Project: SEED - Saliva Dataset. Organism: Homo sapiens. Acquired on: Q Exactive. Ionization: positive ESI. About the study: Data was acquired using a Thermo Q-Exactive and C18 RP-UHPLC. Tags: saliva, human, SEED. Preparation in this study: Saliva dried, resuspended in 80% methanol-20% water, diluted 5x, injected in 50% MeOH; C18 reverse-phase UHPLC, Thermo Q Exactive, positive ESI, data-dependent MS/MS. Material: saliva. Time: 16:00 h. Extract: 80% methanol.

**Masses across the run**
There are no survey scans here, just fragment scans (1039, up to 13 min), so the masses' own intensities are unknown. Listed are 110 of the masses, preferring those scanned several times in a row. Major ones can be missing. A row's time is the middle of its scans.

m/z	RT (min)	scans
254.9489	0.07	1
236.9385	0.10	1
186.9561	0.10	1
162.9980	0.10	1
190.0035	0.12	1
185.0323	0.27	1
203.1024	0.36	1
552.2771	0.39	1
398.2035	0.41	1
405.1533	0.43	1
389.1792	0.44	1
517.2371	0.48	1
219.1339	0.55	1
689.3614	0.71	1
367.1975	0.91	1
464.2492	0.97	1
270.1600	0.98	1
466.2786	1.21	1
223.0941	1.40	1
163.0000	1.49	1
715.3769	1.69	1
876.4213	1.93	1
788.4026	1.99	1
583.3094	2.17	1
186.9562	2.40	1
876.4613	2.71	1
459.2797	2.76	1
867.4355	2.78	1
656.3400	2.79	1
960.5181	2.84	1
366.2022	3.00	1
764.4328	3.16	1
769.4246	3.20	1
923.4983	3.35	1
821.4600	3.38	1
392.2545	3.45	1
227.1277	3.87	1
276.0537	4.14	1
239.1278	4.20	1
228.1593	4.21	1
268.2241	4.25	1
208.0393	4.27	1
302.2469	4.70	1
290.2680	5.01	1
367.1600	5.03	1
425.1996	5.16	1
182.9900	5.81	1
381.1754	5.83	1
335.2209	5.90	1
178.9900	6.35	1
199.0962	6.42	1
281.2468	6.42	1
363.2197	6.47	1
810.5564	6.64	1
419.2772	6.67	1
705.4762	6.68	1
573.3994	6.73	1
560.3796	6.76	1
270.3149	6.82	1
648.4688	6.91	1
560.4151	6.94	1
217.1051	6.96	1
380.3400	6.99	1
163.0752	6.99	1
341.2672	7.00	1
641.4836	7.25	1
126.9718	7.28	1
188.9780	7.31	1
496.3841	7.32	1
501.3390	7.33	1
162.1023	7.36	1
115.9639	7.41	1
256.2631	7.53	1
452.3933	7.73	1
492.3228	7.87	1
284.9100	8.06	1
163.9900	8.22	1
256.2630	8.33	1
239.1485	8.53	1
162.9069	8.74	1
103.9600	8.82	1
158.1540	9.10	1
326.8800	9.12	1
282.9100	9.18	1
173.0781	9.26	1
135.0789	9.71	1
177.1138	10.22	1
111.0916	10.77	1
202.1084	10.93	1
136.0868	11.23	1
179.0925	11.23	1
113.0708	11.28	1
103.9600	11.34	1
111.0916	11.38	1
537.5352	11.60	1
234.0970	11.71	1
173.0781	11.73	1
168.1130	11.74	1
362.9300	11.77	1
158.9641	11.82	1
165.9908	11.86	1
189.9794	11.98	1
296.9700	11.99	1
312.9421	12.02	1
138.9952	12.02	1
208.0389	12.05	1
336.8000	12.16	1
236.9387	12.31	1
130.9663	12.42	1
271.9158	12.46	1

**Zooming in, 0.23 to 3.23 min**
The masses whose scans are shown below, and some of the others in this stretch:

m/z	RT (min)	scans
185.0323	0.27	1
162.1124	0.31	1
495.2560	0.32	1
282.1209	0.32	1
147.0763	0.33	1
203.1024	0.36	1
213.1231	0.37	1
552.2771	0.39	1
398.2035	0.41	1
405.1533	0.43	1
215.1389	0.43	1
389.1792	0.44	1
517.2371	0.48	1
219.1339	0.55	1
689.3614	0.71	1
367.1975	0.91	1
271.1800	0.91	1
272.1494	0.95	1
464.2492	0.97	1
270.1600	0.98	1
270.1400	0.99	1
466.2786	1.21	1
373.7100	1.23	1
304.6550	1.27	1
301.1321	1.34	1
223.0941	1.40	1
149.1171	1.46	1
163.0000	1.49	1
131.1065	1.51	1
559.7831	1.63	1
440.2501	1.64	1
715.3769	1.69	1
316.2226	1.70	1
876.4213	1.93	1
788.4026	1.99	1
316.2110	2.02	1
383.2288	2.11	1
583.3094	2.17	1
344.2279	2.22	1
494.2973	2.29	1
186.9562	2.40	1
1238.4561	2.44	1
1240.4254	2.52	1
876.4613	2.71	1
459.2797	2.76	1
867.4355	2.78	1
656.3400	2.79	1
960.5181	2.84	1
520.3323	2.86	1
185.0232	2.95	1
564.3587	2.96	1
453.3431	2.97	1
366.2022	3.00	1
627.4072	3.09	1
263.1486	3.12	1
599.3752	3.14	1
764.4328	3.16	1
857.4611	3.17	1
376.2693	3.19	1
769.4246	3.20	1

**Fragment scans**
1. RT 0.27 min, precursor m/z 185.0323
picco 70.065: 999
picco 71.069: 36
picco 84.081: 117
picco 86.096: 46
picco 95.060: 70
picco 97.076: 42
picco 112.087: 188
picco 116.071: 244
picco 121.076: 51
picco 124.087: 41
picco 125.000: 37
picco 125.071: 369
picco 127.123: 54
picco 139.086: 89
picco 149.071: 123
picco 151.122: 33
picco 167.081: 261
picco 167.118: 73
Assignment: [M+K]+ of C5H10N2O3; best candidate, uncertain: Glutamine, NC(=O)CCC(N)C(=O)O. This ion alone may not settle the call.
Peak formulas, by exact mass: 70.065 = C4H8N+; 95.060 = C5H7N2+; 116.071 = C5H10NO2+ loss of KNO

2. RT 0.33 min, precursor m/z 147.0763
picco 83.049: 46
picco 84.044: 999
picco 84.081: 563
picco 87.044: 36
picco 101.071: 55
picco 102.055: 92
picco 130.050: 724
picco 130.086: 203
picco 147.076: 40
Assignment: Elutes with scan 1, and together they fit one molecule, C5H10N2O3, as [M+K]+ there and [M+H]+ here. Glutamine, C5H10N2O3, [M+H]+, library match (level 2). SMILES N=C(O)CCC(N)C(=O)O.
Peak formulas, by exact mass: 84.044 = C4H6NO+ loss of CH5NO2; 101.071 = C4H9N2O+ loss of CH2O2; 102.055 = C4H8NO2+ loss of CH3NO; 130.050 = C5H8NO3+ loss of NH3; 147.076 = precursor

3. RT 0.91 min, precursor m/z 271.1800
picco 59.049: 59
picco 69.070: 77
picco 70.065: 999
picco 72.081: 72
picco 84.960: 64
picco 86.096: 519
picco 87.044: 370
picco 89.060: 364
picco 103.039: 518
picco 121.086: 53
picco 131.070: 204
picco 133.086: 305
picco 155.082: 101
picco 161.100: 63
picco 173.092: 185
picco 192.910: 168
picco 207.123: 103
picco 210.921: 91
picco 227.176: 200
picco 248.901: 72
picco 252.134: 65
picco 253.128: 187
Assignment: Fragments with one fitting formula: 121.086 C5H13O3+, 86.096 C5H12N+, 72.081 C4H10N+, 70.065 C4H8N+, 69.070 C5H9+, 59.049 C3H7O+. No formula scored well. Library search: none.

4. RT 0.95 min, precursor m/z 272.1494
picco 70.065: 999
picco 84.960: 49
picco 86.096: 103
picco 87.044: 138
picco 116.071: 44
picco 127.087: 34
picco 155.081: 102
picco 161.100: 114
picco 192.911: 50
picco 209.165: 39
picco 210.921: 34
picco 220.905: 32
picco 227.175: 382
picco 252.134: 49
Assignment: Fragments with one fitting formula: 87.044 C4H7O2+, 86.096 C5H12N+, 70.065 C4H8N+. No formula scored well. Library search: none.

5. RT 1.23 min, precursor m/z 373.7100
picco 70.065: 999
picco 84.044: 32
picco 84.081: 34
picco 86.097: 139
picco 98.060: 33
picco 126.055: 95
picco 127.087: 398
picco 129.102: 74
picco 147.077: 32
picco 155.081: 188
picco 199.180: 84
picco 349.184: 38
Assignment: Fragments with one fitting formula: 129.102 C6H13N2O+, 127.087 C6H11N2O+, 126.055 C6H8NO2+, 86.097 C5H12N+, 70.065 C4H8N+. No formula scored well. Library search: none.

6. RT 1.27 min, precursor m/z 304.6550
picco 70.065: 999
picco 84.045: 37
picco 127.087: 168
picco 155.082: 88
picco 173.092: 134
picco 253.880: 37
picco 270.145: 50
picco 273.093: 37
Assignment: Fragments with one fitting formula: 70.065 C4H8N+. No formula scored well. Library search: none.

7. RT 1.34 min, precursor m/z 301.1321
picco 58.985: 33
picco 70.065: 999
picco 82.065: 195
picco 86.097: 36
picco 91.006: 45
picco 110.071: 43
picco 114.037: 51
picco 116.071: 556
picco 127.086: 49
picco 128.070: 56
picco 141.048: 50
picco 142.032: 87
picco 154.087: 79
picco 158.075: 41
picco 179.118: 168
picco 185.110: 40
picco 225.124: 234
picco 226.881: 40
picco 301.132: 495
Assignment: Fragments with one fitting formula: 154.087 C8H12NO2+, 128.070 C6H10NO2+, 116.071 C5H10NO2+, 82.065 C5H8N+, 70.065 C4H8N+. Tentative formulas, best first: C12H21N4O3S+ 0.46. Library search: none.

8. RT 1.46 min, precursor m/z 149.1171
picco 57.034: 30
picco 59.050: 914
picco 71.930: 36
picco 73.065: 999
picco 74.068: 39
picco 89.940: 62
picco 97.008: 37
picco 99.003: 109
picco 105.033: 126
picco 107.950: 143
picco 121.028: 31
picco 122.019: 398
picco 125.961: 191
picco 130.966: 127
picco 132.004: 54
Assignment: Ion C7H17O3+, likely [M+H]+ of C7H16O3; structure open.
Peak formulas, by exact mass: 59.050 = C3H7O+ loss of C4H10O2; 73.065 = C4H9O+ loss of C3H8O2

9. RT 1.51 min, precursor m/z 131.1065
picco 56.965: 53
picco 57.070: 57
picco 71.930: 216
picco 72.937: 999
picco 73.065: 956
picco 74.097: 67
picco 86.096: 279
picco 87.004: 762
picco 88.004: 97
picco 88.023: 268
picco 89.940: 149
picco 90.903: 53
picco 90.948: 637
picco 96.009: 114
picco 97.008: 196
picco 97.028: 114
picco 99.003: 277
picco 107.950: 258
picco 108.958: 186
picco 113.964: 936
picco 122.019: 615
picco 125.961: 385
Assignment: Fragments with one fitting formula: 86.096 C5H12N+, 74.097 C4H12N+, 73.065 C4H9O+, 57.070 C4H9+. No formula scored well. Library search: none.

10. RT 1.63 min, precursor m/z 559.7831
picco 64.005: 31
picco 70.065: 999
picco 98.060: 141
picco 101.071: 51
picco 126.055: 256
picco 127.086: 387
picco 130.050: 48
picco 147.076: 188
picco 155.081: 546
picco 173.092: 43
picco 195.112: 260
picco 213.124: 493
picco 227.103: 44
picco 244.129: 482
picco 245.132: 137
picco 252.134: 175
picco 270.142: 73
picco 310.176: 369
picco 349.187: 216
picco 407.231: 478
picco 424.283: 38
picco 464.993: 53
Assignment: Fragments with one fitting formula: 155.081 C7H11N2O2+, 147.076 C5H11N2O3+, 127.086 C6H11N2O+, 126.055 C6H8NO2+, 101.071 C4H9N2O+, 98.060 C5H8NO+, 70.065 C4H8N+. No formula scored well. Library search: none.

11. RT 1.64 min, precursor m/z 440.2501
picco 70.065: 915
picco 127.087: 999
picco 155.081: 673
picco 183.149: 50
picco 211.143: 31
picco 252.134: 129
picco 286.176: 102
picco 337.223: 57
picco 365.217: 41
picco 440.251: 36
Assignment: Ion C20H34N5O6+, likely [M+H]+ of C20H33N5O6; structure open.
Peak formulas, by exact mass: 70.065 = C4H8N+; 127.087 = C6H11N2O+; 155.081 = C7H11N2O2+; 183.149 = C10H19N2O+; 252.134 = C12H18N3O3+; 286.176 = C13H24N3O4+; 337.223 = C17H29N4O3+; 365.217 = C18H29N4O4+ loss of C2H5NO2; 440.251 = precursor
Candidates for C20H33N5O6 [M+H]+, with the chance of each: CCC(C)C(NC(=O)C1CCCN1C(=O)C1CCCN1C(=O)CN)C(=O)NCC(=O)O (in silico): 0.08; CC(C)CC(NC(=O)C1CCCN1C(=O)C1CCCN1C(=O)CN)C(=O)NCC(=O)O (in silico): 0.04; none of these: 0.88

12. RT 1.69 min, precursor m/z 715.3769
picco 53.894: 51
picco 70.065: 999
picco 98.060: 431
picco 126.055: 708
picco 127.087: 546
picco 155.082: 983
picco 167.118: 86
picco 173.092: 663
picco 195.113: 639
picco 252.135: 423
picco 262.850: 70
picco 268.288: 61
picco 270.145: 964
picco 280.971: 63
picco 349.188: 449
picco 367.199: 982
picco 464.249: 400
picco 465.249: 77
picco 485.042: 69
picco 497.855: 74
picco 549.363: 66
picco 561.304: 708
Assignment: Fragments with one fitting formula: 173.092 C7H13N2O3+, 167.118 C9H15N2O+, 155.082 C7H11N2O2+, 127.087 C6H11N2O+, 126.055 C6H8NO2+, 98.060 C5H8NO+, 70.065 C4H8N+. No formula scored well. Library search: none.

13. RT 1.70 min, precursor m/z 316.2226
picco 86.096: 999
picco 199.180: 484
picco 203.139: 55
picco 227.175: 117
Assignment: Ion C15H30N3O4+, likely [M+H]+ of C15H29N3O4; structure open.
Peak formulas, by exact mass: 86.096 = C5H12N+; 199.180 = C11H23N2O+; 203.139 = C9H19N2O3+; 227.175 = C12H23N2O2+ loss of C3H7NO2
Candidates for C15H29N3O4 [M+H]+, with the chance of each: Ile-Ile-Ala, CCC(C)C(N)C(=O)NC(C(=O)NC(C)C(=O)O)C(C)CC: 0.09; Leu-Leu-Ala, CC(C)CC(N)C(=O)NC(CC(C)C)C(=O)NC(C)C(=O)O: 0.06; Ile-Leu-Ala, CCC(C)C(N)C(=O)NC(CC(C)C)C(=O)NC(C)C(=O)O: 0.06; Leu-Ile-Ala, CCC(C)C(NC(=O)C(N)CC(C)C)C(=O)NC(C)C(=O)O: 0.05; none of these: 0.74

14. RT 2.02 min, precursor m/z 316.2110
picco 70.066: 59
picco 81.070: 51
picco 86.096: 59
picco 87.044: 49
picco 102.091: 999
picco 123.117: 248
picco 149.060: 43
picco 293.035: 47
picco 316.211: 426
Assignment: Ion C16H30NO5+, likely [M+H]+ of C16H29NO5; structure open.
Peak formulas, by exact mass: 70.066 = C4H8N+; 81.070 = C6H9+; 86.096 = C5H12N+; 87.044 = C4H7O2+; 102.091 = C5H12NO+; 123.117 = C9H15+; 149.060 = C9H9O2+; 316.211 = precursor
Candidates for C16H29NO5 [M+H]+, with the chance of each: COC(=O)CCC(=O)OCCN1C(C)(C)CC(O)CC1(C)C: 0.10; CC1(C)CC(OC(=O)CCCC(=O)O)CC(C)(C)N1CCO (in silico): 0.04; COC(=O)CCC(=O)OC1CC(C)(C)N(CCO)C(C)(C)C1 (in silico): 0.04; none of these: 0.82

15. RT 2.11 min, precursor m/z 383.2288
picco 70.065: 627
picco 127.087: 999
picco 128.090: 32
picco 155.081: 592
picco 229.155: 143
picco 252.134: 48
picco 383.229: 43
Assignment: Ion C18H31N4O5+, likely [M+H]+ of C18H30N4O5; structure open. Class: Polypeptides.
Peak formulas, by exact mass: 70.065 = C4H8N+; 127.087 = C6H11N2O+; 155.081 = C7H11N2O2+; 229.155 = C11H21N2O3+; 252.134 = C12H18N3O3+; 383.229 = precursor
Candidates for C18H30N4O5 [M+H]+, with the chance of each: CC(C)CC(NC(=O)C1CCCN1C(=O)C1CCCN1C(=O)CN)C(=O)O (in silico): 0.10; CCC(C)C(NC(=O)C1CCCN1C(=O)C1CCCN1C(=O)CN)C(=O)O (in silico): 0.06; none of these: 0.84

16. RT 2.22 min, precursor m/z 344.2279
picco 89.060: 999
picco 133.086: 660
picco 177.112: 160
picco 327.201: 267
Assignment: C14H30O8, seen as [M+NH4]+; assigned to heptaethylene glycol, OCCOCCOCCOCCOCCOCCOCCO. Class: Organooxygen compounds.
Peak formulas, by exact mass: 89.060 = C4H9O2+; 133.086 = C6H13O3+; 177.112 = C8H17O4+; 327.201 = C14H31O8+ loss of NH3
Candidates for C14H30O8 [M+NH4]+, with the chance of each: heptaethylene glycol, OCCOCCOCCOCCOCCOCCOCCO: 0.96; none of these: 0.04

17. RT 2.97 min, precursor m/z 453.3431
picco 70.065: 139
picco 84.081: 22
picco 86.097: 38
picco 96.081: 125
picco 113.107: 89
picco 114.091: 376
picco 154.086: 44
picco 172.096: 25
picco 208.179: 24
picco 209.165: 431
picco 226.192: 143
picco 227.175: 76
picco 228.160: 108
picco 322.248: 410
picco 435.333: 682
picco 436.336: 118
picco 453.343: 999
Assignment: Ion formula C24H45N4O4+; adduct and structure open.
Peak formulas, by exact mass: 70.065 = C4H8N+; 86.097 = C5H12N+; 96.081 = C6H10N+; 113.107 = C6H13N2+; 114.091 = C6H12NO+; 154.086 = C8H12NO2+; 209.165 = C12H21N2O+; 226.192 = C12H24N3O+; 227.175 = C12H23N2O2+; 228.160 = C12H22NO3+; 322.248 = C18H32N3O2+; 435.333 = C24H43N4O3+ loss of H2O; 453.343 = precursor

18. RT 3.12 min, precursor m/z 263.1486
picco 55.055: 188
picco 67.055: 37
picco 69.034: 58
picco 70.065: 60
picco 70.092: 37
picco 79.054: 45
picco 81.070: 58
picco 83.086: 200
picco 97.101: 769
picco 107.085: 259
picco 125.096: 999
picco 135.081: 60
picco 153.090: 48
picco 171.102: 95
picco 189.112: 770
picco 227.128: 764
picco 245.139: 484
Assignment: Tentative: MG 9:1;O2 (C12H22O6, [M+H]+).
Peak formulas, by exact mass: 55.055 = C4H7+; 67.055 = C5H7+; 69.034 = C4H5O+; 79.054 = C6H7+; 81.070 = C6H9+; 83.086 = C6H11+; 97.101 = C7H13+; 107.085 = C8H11+; 125.096 = C8H13O+; 135.081 = C9H11O+; 153.090 = C9H13O2+; 171.102 = C9H15O3+ loss of C3H8O3; 189.112 = C9H17O4+ loss of C3H6O2; 227.128 = C12H19O4+ loss of 2 H2O; 245.139 = C12H21O5+ loss of H2O

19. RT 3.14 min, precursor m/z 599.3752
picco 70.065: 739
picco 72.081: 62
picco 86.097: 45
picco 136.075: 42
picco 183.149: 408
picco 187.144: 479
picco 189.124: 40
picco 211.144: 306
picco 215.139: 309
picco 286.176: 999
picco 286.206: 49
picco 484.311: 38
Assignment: Ion C28H51N6O8+, likely [M+H]+ of C28H50N6O8; structure open. Class: Polypeptides.
Peak formulas, by exact mass: 70.065 = C4H8N+; 72.081 = C4H10N+; 86.097 = C5H12N+; 136.075 = C8H10NO+; 183.149 = C10H19N2O+; 187.144 = C9H19N2O2+; 189.124 = C8H17N2O3+; 211.144 = C11H19N2O2+; 215.139 = C10H19N2O3+; 286.176 = C13H24N3O4+

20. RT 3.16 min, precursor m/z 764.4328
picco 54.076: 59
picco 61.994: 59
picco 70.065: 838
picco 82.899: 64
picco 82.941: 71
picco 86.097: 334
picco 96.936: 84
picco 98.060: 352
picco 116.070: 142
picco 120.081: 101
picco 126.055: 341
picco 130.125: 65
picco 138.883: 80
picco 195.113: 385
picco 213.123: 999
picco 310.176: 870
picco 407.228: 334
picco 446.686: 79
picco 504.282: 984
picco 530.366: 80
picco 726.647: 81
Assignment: Best ion formula, uncertain: C40H58N7O8+.
Peak formulas, by exact mass: 70.065 = C4H8N+; 86.097 = C5H12N+; 98.060 = C5H8NO+; 116.070 = C5H10NO2+; 120.081 = C8H10N+; 126.055 = C6H8NO2+; 195.113 = C10H15N2O2+; 213.123 = C10H17N2O3+; 310.176 = C15H24N3O4+; 407.228 = C20H31N4O5+; 504.282 = C25H38N5O6+; 530.366 = C24H48N7O6+

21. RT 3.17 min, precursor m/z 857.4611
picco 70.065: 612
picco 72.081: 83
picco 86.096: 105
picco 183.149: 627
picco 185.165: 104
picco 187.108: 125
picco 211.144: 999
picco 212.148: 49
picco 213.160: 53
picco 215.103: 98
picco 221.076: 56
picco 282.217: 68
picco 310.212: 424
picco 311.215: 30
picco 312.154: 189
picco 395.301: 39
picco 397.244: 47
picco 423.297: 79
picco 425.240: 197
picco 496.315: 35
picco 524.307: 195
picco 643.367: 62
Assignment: Ion C38H65N8O14+, likely [M+H]+ of C38H64N8O14; structure open.
Peak formulas, by exact mass: 70.065 = C4H8N+; 72.081 = C4H10N+; 86.096 = C5H12N+; 183.149 = C10H19N2O+; 185.165 = C10H21N2O+; 187.108 = C8H15N2O3+; 211.144 = C11H19N2O2+; 213.160 = C11H21N2O2+; 215.103 = C9H15N2O4+; 221.076 = C7H13N2O6+; 310.212 = C16H28N3O3+

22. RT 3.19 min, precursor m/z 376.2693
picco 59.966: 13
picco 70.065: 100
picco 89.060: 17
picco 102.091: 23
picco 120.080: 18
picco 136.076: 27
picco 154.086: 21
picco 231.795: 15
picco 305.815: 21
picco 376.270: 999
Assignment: Tentative formulas, best first: C19H38NO6+ 0.54. If C19H38NO6+: fragments: 154.086 C8H12NO2+, 89.060 C4H9O2+. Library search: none.

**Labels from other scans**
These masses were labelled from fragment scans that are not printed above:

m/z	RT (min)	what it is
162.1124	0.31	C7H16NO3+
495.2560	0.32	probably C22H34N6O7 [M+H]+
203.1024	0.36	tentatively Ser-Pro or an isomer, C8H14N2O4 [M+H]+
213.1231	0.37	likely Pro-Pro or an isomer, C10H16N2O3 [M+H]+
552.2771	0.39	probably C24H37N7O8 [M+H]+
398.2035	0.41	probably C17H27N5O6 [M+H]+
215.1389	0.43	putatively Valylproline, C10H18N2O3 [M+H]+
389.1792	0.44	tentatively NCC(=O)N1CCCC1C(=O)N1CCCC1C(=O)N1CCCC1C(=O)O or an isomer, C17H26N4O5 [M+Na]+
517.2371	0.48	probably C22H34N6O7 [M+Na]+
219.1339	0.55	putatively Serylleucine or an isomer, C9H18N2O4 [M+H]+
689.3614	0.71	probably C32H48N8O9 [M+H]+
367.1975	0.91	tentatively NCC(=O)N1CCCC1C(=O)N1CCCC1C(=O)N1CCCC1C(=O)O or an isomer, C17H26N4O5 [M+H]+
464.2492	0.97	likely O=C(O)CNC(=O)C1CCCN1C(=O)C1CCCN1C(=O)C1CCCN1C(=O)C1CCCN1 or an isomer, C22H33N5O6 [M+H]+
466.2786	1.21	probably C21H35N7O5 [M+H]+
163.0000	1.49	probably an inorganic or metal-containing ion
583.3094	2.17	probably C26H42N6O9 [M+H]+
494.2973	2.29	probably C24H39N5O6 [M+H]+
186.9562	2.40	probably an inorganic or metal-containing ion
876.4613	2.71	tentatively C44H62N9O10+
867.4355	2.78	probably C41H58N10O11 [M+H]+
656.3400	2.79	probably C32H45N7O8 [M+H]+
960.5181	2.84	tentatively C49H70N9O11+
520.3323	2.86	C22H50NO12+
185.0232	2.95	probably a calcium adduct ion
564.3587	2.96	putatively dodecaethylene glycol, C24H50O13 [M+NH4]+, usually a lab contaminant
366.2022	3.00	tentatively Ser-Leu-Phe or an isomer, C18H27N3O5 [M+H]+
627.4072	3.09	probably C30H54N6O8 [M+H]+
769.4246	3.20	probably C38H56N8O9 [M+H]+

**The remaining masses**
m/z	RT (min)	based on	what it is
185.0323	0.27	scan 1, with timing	probably [M+K]+ of the molecule that gives 147.0763 (putatively Glutamine)
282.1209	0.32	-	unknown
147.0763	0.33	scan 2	putatively Glutamine, C5H10N2O3 [M+H]+
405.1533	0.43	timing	probably [M+K]+ of the molecule that gives 389.1792 (tentatively NCC(=O)N1CCCC1C(=O)N1CCCC1C(=O)N1CCCC1C(=O)O or an isomer)
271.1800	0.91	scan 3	unknown
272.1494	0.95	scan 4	unknown
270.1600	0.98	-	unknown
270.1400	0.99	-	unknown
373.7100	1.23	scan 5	unknown
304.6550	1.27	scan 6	unknown
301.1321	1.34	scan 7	unknown
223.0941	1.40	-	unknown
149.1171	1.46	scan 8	probably C7H16O3 [M+H]+
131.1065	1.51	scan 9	unknown
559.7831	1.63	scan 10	unknown
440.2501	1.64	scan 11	probably C20H33N5O6 [M+H]+
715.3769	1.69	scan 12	unknown
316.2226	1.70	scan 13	probably C15H29N3O4 [M+H]+
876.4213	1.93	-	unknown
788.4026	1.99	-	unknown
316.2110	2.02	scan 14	probably C16H29NO5 [M+H]+
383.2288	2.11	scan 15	probably C18H30N4O5 [M+H]+
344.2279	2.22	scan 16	heptaethylene glycol, C14H30O8 [M+NH4]+, usually a lab contaminant
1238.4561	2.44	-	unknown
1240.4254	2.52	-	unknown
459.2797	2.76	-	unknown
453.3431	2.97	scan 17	C24H45N4O4+
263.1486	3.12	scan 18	tentatively MG 9:1;O2 or an isomer, C12H22O6 [M+H]+
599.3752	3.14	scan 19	probably C28H50N6O8 [M+H]+
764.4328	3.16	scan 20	tentatively C40H58N7O8+
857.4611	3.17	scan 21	probably C38H64N8O14 [M+H]+
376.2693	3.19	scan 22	unknown

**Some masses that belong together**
- At 0.33 min, 2 masses probably come from one molecule, putatively Glutamine (C5H10N2O3): 147.0763 [M+H]+ and 185.0323 [M+K]+.
- At 0.44 min, 2 masses probably come from one molecule, tentatively NCC(=O)N1CCCC1C(=O)N1CCCC1C(=O)N1CCCC1C(=O)O or an isomer (C17H26N4O5): 389.1792 [M+Na]+ and 405.1533 [M+K]+.